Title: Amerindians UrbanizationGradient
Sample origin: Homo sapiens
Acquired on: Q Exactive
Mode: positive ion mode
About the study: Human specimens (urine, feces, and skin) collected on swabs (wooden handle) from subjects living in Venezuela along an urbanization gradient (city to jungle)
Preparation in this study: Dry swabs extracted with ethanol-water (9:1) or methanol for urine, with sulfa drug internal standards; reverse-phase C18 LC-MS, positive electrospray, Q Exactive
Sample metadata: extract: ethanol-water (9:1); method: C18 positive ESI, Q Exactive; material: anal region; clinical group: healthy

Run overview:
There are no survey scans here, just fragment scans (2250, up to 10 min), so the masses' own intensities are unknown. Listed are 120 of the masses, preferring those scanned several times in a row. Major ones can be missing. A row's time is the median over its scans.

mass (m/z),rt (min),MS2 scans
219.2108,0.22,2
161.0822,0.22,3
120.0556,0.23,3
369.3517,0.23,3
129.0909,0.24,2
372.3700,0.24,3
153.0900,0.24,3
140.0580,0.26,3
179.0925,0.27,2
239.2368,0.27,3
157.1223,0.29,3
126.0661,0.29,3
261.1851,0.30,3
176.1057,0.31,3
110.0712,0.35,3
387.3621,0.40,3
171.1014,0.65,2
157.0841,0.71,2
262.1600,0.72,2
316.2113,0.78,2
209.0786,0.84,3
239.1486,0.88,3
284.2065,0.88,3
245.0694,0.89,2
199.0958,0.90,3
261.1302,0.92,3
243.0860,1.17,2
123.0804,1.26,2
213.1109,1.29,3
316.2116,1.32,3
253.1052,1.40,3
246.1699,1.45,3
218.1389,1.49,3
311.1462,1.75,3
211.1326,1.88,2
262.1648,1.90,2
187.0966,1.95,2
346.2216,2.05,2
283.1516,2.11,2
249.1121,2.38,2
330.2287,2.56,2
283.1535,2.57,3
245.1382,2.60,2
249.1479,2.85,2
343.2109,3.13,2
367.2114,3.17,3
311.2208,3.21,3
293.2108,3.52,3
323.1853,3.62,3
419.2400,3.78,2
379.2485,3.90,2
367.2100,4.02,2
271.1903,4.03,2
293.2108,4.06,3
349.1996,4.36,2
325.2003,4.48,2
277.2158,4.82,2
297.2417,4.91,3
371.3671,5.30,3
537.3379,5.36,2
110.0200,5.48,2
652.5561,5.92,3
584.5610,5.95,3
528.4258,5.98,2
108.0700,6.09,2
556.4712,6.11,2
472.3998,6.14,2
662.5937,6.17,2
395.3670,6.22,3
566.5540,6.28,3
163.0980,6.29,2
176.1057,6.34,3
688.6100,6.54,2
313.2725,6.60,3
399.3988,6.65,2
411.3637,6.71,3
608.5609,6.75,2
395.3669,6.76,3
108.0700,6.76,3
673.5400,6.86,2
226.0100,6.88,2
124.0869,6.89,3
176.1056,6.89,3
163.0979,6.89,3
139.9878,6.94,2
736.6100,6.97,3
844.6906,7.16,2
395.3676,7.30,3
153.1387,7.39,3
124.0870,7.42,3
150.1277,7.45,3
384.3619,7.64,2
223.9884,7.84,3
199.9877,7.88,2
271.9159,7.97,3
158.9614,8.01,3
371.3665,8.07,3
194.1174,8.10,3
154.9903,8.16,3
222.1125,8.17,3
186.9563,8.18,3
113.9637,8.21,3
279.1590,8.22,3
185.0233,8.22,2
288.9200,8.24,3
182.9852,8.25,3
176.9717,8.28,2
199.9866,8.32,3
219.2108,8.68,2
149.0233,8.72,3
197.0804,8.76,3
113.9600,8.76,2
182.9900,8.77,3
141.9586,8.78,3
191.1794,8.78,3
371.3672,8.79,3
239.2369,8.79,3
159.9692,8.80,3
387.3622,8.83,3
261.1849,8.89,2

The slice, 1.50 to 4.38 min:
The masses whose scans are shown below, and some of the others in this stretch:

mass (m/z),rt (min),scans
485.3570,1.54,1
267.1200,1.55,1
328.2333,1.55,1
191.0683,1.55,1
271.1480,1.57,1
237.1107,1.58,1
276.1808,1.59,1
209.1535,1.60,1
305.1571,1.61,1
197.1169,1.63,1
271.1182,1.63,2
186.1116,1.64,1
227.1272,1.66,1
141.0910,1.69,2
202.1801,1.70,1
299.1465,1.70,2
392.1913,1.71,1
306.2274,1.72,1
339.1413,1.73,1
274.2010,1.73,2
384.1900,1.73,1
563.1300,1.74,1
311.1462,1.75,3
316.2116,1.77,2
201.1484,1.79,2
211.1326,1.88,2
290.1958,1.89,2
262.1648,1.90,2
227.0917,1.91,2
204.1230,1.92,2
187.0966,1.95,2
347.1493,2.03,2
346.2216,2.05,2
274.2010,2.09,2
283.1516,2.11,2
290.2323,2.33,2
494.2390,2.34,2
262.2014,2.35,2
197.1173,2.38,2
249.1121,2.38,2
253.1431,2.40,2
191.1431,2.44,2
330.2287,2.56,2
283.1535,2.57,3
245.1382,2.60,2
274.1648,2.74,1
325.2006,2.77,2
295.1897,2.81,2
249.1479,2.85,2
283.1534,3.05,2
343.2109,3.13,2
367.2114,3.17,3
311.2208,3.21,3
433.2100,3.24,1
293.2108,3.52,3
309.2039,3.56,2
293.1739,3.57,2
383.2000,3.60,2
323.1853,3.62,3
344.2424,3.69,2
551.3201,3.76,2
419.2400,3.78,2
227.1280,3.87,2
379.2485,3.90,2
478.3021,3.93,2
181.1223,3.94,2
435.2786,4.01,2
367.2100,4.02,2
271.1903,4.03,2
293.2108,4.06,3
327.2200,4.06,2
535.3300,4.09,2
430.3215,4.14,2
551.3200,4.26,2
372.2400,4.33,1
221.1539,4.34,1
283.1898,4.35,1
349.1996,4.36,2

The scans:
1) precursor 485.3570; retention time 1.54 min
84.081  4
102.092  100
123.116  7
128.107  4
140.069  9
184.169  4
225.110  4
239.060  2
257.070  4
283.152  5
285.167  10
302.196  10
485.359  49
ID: Likely CC1(C)CC(OC(=O)CCC(=O)OC2CC(C)(C)N(CCO)C(C)(C)C2)CC(C)(C)N1CCO (C26H48N2O6, [M+H]+).
Candidates for C26H48N2O6 [M+H]+, with the chance of each:
- CC1(C)CC(OC(=O)CCC(=O)OC2CC(C)(C)N(CCO)C(C)(C)C2)CC(C)(C)N1CCO: 70%
- CCON1C(C)(C)CC(OC(=O)CCC(=O)OC2CC(C)(C)N(OCC)C(C)(C)C2)CC1(C)C: 4%
- none of these: 26%
Annotated peaks:
- 485.359: C26H49N2O6+ precursor
- 302.196: C15H28NO5+ (*OC(=O)CCC(=O)OC1CC(C)(C)N(CCO)C(C)(C)C1)
- 184.169: C11H22NO+ (*C1CC(C)(C)N(CCO)C(C)(C)C1)
- 123.116: C9H15+
- 102.092: C5H12NO+

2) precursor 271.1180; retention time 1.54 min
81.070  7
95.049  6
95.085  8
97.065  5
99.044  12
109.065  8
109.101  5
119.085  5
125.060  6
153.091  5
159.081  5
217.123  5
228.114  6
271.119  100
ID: Precursor loses C6H10O4 to 125.060, C6H10O5 to 109.065, C6H8O6 to 95.085. Small ions: 119.085 C9H11+, 109.101 C8H13+, 95.085 C7H11+, 81.070 C6H9+. Ranked ion formulas (unconfirmed): C14H15N4O2+ 0.11.

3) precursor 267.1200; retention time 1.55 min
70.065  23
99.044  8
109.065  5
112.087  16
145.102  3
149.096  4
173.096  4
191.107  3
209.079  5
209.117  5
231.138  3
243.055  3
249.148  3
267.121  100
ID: Small ions: 70.065 C4H8N+. Often a marker: 70.065 (proline immonium); isomers are possible.

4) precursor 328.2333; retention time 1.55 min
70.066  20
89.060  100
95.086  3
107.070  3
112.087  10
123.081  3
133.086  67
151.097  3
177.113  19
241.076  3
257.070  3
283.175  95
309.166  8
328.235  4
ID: [M+NH4]+ of C14H30O7; best candidate, uncertain: CCOCCOCCOCCOCCOCCOCCO. Class: Organooxygen compounds.
Candidates for C14H30O7 [M+NH4]+, with the chance of each:
- CCOCCOCCOCCOCCOCCOCCO: 61%
- none of these: 39%
Annotated peaks:
- 328.235: C14H34NO7+ precursor
- 283.175: C12H27O7+
- 177.113: C8H17O4+
- 89.060: C4H9O2+

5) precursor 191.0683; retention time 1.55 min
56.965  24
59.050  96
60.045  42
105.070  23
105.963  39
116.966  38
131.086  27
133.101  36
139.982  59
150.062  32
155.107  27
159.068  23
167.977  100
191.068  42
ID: Ion formula probably C9H12NaO3+. A better scan would help confirm this. Much of the strong signal is not assigned to this ion.

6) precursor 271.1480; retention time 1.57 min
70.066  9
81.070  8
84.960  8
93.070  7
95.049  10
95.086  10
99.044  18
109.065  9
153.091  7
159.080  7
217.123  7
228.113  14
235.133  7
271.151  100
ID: Small ions: 95.086 C7H11+, 93.070 C7H9+, 81.070 C6H9+, 70.066 C4H8N+. Often a marker: 70.066 (proline immonium); isomers are possible.

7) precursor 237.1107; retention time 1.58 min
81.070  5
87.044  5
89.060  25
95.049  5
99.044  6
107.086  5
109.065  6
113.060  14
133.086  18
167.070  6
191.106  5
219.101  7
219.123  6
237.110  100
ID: Precursor loses H2O to 219.101, CH2O2 to 191.106. Ranked ion formulas (unconfirmed): C13H17O4+ 0.79. The first would be C13H16O4 as [M+H]+. If C13H17O4+: fragments: 219.101 C13H15O3+, 191.106 C12H15O2+, 167.070 C9H11O3+, 113.060 C6H9O2+, 109.065 C7H9O+, 107.086 C8H11+, 99.044 C5H7O2+, 95.049 C6H7O+, 89.060 C4H9O2+, 87.044 C4H7O2+, 81.070 C6H9+.

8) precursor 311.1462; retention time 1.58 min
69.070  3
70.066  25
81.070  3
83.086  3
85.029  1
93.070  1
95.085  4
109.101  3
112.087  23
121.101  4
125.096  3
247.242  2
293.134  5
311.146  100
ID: Precursor loses H2O to 293.134. Small ions: 109.101 C8H13+, 95.085 C7H11+, 93.070 C7H9+, 85.029 C4H5O2+, 83.086 C6H11+, 81.070 C6H9+, 70.066 C4H8N+, 69.070 C5H9+. Often a marker: 70.066 (proline immonium); isomers are possible.

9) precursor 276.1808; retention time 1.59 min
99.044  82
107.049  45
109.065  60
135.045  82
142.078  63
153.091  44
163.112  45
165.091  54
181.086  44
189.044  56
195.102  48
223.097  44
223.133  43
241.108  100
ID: The ion is C13H26NO5+. Class: Fatty Acyls. A better scan would help confirm this.
Annotated peaks:
- 223.133: C13H19O3+
- 195.102: C11H15O3+
- 181.086: C10H13O3+
- 165.091: C10H13O2+
- 163.112: C11H15O+
- 142.078: C11H10+•
- 135.045: C8H7O2+
- 109.065: C7H9O+
- 107.049: C7H7O+
- 99.044: C5H7O2+

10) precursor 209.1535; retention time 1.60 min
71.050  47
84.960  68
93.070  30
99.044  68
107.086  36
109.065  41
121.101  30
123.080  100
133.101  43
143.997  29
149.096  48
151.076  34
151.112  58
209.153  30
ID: Ion C13H21O2+, likely [M+H]+ of C13H20O2; structure open.
Annotated peaks:
- 209.153: C13H21O2+ precursor
- 151.112: C10H15O+
- 151.076: C9H11O2+
- 149.096: C10H13O+
- 109.065: C7H9O+
- 107.086: C8H11+
- 99.044: C5H7O2+
- 93.070: C7H9+
- 71.050: C4H7O+

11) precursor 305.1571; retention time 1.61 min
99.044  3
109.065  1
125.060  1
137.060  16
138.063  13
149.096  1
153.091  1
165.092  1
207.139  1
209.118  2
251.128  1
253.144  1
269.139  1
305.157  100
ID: [M+Na]+ of C12H26O7; best candidate, uncertain: Hexaethylene glycol, OCCOCCOCCOCCOCCOCCO. Another ion of the same compound would help confirm this.
Annotated peaks:
- 305.157: C12H26NaO7+ precursor
- 209.118: C12H17O3+
- 165.092: C10H13O2+
- 153.091: C9H13O2+
- 149.096: C10H13O+
- 137.060: C8H9O2+
- 125.060: C7H9O2+
- 109.065: C7H9O+
- 99.044: C5H7O2+

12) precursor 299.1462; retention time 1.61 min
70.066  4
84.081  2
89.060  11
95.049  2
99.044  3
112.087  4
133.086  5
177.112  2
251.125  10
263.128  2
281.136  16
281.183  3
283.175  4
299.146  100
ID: Precursor loses H2O to 281.136. Small ions: 89.060 C4H9O2+, 84.081 C5H10N+, 70.066 C4H8N+. Often a marker: 89.060 (polyethylene glycol unit), 70.066 (proline immonium); isomers are possible.

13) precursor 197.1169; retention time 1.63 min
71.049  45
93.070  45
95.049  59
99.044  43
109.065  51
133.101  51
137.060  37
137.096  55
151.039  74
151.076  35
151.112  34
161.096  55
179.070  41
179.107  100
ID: Ion C11H17O3+, likely [M+H]+ of C11H16O3; structure open.
Annotated peaks:
- 179.107: C11H15O2+
- 161.096: C11H13O+
- 151.112: C10H15O+
- 151.076: C9H11O2+
- 137.096: C9H13O+
- 137.060: C8H9O2+
- 109.065: C7H9O+
- 99.044: C5H7O2+
- 95.049: C6H7O+
- 93.070: C7H9+
- 71.049: C4H7O+

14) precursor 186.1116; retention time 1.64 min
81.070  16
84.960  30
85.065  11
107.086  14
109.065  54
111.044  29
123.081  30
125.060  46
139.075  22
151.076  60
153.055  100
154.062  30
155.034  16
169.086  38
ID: Ion C9H16NO3+, likely [M+NH4]+ of C9H12O3; structure open.
Candidates for C9H12O3 [M+NH4]+, with the chance of each:
- 1,2,3-trimethoxybenzene, COc1cccc(OC)c1OC: 6%
- 1,2,4-Trimethoxybenzene, COc1ccc(OC)c(OC)c1: 4%
- none of these: 90%
Annotated peaks:
- 169.086: C9H13O3+
- 154.062: C8H10O3+•
- 151.076: C9H11O2+
- 139.075: C8H11O2+
- 125.060: C7H9O2+
- 111.044: C6H7O2+
- 109.065: C7H9O+
- 107.086: C8H11+
- 85.065: C5H9O+
- 81.070: C6H9+

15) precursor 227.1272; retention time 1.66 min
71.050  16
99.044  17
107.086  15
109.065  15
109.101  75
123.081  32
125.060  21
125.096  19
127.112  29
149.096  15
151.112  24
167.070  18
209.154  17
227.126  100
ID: Ranked ion formulas (unconfirmed): C12H19O4+ 0.90. If C12H19O4+: fragment formulas: 167.070 C9H11O3+, 151.112 C10H15O+, 149.096 C10H13O+, 127.112 C8H15O+, 125.060 C7H9O2+, 109.101 C8H13+, 109.065 C7H9O+, 107.086 C8H11+, 99.044 C5H7O2+, 71.050 C4H7O+. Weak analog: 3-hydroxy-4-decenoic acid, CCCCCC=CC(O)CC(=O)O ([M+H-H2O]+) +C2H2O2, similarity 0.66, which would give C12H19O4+.

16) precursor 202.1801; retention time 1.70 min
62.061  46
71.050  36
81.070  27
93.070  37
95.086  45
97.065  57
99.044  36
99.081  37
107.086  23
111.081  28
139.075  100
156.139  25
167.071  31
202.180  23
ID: Ion formula probably C11H24NO2+.
Annotated peaks:
- 202.180: C11H24NO2+ precursor
- 156.139: C9H18NO+
- 111.081: C7H11O+
- 107.086: C8H11+
- 99.081: C6H11O+
- 99.044: C5H7O2+
- 97.065: C6H9O+
- 95.086: C7H11+
- 93.070: C7H9+
- 81.070: C6H9+
- 71.050: C4H7O+

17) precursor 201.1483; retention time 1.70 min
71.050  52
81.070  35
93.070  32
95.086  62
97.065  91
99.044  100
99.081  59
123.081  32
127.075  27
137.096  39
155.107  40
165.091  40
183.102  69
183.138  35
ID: Ion C11H21O3+, likely [M+H]+ of C11H20O3; structure open.
Annotated peaks:
- 183.138: C11H19O2+
- 155.107: C9H15O2+
- 137.096: C9H13O+
- 127.075: C7H11O2+
- 99.081: C6H11O+
- 99.044: C5H7O2+
- 97.065: C6H9O+
- 95.086: C7H11+
- 93.070: C7H9+
- 81.070: C6H9+
- 71.050: C4H7O+

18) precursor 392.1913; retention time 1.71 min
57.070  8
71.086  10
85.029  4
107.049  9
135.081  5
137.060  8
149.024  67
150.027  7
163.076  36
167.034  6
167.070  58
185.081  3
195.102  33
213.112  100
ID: [M+NH4]+ of C17H26O9; a weak lead is Dihydrosyringin, COc1cc(CCCO)cc(OC)c1OC1OC(CO)C(O)C(O)C1O or something close to it.
Annotated peaks:
- 213.112: C11H17O4+
- 195.102: C11H15O3+
- 167.070: C9H11O3+
- 167.034: C8H7O4+
- 163.076: C10H11O2+
- 149.024: C8H5O3+
- 137.060: C8H9O2+
- 135.081: C9H11O+
- 107.049: C7H7O+
- 71.086: C5H11+
- 57.070: C4H9+

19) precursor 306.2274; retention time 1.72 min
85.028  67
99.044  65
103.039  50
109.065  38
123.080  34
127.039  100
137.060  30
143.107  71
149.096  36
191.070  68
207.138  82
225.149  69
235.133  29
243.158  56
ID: Ion C15H32NO5+, likely [M+NH4]+ of C15H28O5; structure open. A better scan would help confirm this.
Annotated peaks:
- 243.158: C13H23O4+
- 225.149: C13H21O3+
- 207.138: C13H19O2+
- 149.096: C10H13O+
- 143.107: C8H15O2+
- 137.060: C8H9O2+
- 127.039: C6H7O3+
- 109.065: C7H9O+
- 103.039: C4H7O3+
- 99.044: C5H7O2+
- 85.028: C4H5O2+

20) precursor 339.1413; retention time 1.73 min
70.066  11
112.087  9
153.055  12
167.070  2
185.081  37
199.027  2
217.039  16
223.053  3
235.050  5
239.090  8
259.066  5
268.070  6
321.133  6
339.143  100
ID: Precursor loses H2O to 321.133. Small ions: 153.055 C8H9O3+, 70.066 C4H8N+. Often a marker: 70.066 (proline immonium); isomers are possible.

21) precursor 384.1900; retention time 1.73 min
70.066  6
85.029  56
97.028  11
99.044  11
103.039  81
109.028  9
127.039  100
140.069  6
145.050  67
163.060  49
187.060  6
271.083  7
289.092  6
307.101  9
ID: Small ions: 103.039 C4H7O3+, 85.029 C4H5O2+, 70.066 C4H8N+.

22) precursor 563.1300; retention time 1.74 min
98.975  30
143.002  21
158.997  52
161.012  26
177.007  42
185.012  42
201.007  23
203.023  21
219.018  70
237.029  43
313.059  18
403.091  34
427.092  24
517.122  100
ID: Ranked ion formulas (unconfirmed): C19H33O15P2+ 0.16.

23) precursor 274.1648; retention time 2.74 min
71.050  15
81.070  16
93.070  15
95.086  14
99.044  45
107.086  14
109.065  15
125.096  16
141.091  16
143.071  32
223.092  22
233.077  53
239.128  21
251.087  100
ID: Ion C13H24NO5+, likely [M+NH4]+ of C13H20O5; structure open.
Annotated peaks:
- 239.128: C13H19O4+
- 143.071: C7H11O3+
- 141.091: C8H13O2+
- 109.065: C7H9O+
- 107.086: C8H11+
- 99.044: C5H7O2+
- 95.086: C7H11+
- 93.070: C7H9+
- 81.070: C6H9+
- 71.050: C4H7O+

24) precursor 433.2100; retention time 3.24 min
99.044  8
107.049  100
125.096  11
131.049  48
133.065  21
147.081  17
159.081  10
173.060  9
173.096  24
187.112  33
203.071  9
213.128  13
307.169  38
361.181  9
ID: Not annotated.

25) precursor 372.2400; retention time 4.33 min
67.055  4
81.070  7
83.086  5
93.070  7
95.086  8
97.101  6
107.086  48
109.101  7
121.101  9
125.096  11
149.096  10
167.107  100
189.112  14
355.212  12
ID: Ion C19H34NO6+, likely [M+NH4]+ of C19H30O6; structure open.
Annotated peaks:
- 355.212: C19H31O6+
- 189.112: C9H17O4+
- 167.107: C10H15O2+
- 149.096: C10H13O+
- 109.101: C8H13+
- 107.086: C8H11+
- 97.101: C7H13+
- 95.086: C7H11+
- 93.070: C7H9+
- 83.086: C6H11+
- 81.070: C6H9+

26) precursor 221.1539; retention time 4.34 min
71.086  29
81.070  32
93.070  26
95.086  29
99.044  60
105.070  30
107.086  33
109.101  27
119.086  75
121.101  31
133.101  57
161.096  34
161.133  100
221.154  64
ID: The ion is C14H21O2+.
Annotated peaks:
- 221.154: C14H21O2+ precursor
- 161.133: C12H17+
- 161.096: C11H13O+
- 119.086: C9H11+
- 109.101: C8H13+
- 107.086: C8H11+
- 105.070: C8H9+
- 99.044: C5H7O2+
- 95.086: C7H11+
- 93.070: C7H9+
- 81.070: C6H9+
- 71.086: C5H11+

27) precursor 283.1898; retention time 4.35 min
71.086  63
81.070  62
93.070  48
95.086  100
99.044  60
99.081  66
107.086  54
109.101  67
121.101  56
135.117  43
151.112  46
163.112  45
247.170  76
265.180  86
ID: The ion is C16H27O4+.
Annotated peaks:
- 265.180: C16H25O3+
- 247.170: C16H23O2+
- 163.112: C11H15O+
- 151.112: C10H15O+
- 135.117: C10H15+
- 109.101: C8H13+
- 107.086: C8H11+
- 99.081: C6H11O+
- 99.044: C5H7O2+
- 95.086: C7H11+
- 93.070: C7H9+
- 81.070: C6H9+
- 71.086: C5H11+

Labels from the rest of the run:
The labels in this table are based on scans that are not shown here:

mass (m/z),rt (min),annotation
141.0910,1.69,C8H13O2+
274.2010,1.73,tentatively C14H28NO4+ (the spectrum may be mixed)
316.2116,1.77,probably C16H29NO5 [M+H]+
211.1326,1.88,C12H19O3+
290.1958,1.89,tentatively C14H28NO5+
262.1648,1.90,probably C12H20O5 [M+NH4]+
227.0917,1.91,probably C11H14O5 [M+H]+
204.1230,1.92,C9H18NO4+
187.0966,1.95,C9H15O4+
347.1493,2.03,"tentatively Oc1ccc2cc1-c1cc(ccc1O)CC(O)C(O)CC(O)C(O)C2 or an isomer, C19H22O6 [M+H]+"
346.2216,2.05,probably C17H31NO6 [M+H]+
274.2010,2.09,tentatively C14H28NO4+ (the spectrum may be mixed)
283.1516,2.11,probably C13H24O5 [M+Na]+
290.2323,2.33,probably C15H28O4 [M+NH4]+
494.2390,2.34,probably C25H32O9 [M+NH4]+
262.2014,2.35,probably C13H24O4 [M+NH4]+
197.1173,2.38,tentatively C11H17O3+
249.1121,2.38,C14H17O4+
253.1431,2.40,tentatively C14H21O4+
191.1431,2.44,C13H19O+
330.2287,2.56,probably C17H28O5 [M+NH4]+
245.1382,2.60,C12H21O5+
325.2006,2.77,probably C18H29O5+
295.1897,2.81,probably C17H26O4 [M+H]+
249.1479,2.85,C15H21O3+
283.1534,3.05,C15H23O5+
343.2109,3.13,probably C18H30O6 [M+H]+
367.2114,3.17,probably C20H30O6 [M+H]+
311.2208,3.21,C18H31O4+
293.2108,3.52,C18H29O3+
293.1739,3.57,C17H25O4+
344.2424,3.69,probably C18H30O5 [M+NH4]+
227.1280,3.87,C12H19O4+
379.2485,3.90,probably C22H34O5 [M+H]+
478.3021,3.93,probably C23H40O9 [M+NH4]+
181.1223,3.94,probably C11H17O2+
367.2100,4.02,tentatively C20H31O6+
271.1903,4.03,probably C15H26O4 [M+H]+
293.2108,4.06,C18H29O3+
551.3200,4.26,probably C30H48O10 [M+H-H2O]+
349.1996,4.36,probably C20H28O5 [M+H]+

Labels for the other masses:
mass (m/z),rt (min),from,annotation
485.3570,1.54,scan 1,"likely CC1(C)CC(OC(=O)CCC(=O)OC2CC(C)(C)N(CCO)C(C)(C)C2)CC(C)(C)N1CCO, C26H48N2O6 [M+H]+, usually a lab contaminant"
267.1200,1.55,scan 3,not assigned
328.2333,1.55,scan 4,"tentatively CCOCCOCCOCCOCCOCCOCCO, C14H30O7 [M+NH4]+, usually a lab contaminant"
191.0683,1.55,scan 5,tentatively C9H12NaO3+ (the spectrum may be mixed)
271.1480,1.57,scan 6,not assigned
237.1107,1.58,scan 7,not assigned
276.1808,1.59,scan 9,probably C13H26NO5+
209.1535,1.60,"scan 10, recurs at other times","probably C13H20O2 [M+H]+ (perhaps background, or a peak's tail)"
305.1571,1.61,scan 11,"tentatively Hexaethylene glycol, C12H26O7 [M+Na]+, usually a lab contaminant"
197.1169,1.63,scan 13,probably C11H16O3 [M+H]+
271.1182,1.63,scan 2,not assigned
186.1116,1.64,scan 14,probably C9H12O3 [M+NH4]+
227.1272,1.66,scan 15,not assigned
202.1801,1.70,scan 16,tentatively C11H24NO2+
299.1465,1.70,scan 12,not assigned
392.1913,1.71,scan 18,"tentatively Dihydrosyringin or an isomer, C17H26O9 [M+NH4]+"
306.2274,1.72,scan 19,probably C15H28O5 [M+NH4]+
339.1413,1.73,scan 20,not assigned
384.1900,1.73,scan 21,not assigned
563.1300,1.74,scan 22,not assigned
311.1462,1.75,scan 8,not assigned
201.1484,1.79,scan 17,probably C11H20O3 [M+H]+
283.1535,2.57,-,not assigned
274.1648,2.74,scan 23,probably C13H20O5 [M+NH4]+
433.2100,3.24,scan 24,not assigned
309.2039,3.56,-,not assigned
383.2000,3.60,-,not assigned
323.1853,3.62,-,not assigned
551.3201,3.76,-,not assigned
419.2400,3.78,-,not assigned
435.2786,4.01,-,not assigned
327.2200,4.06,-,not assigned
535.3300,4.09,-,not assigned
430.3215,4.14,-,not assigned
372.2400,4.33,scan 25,probably C19H30O6 [M+NH4]+
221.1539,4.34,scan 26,C14H21O2+
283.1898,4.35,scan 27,C16H27O4+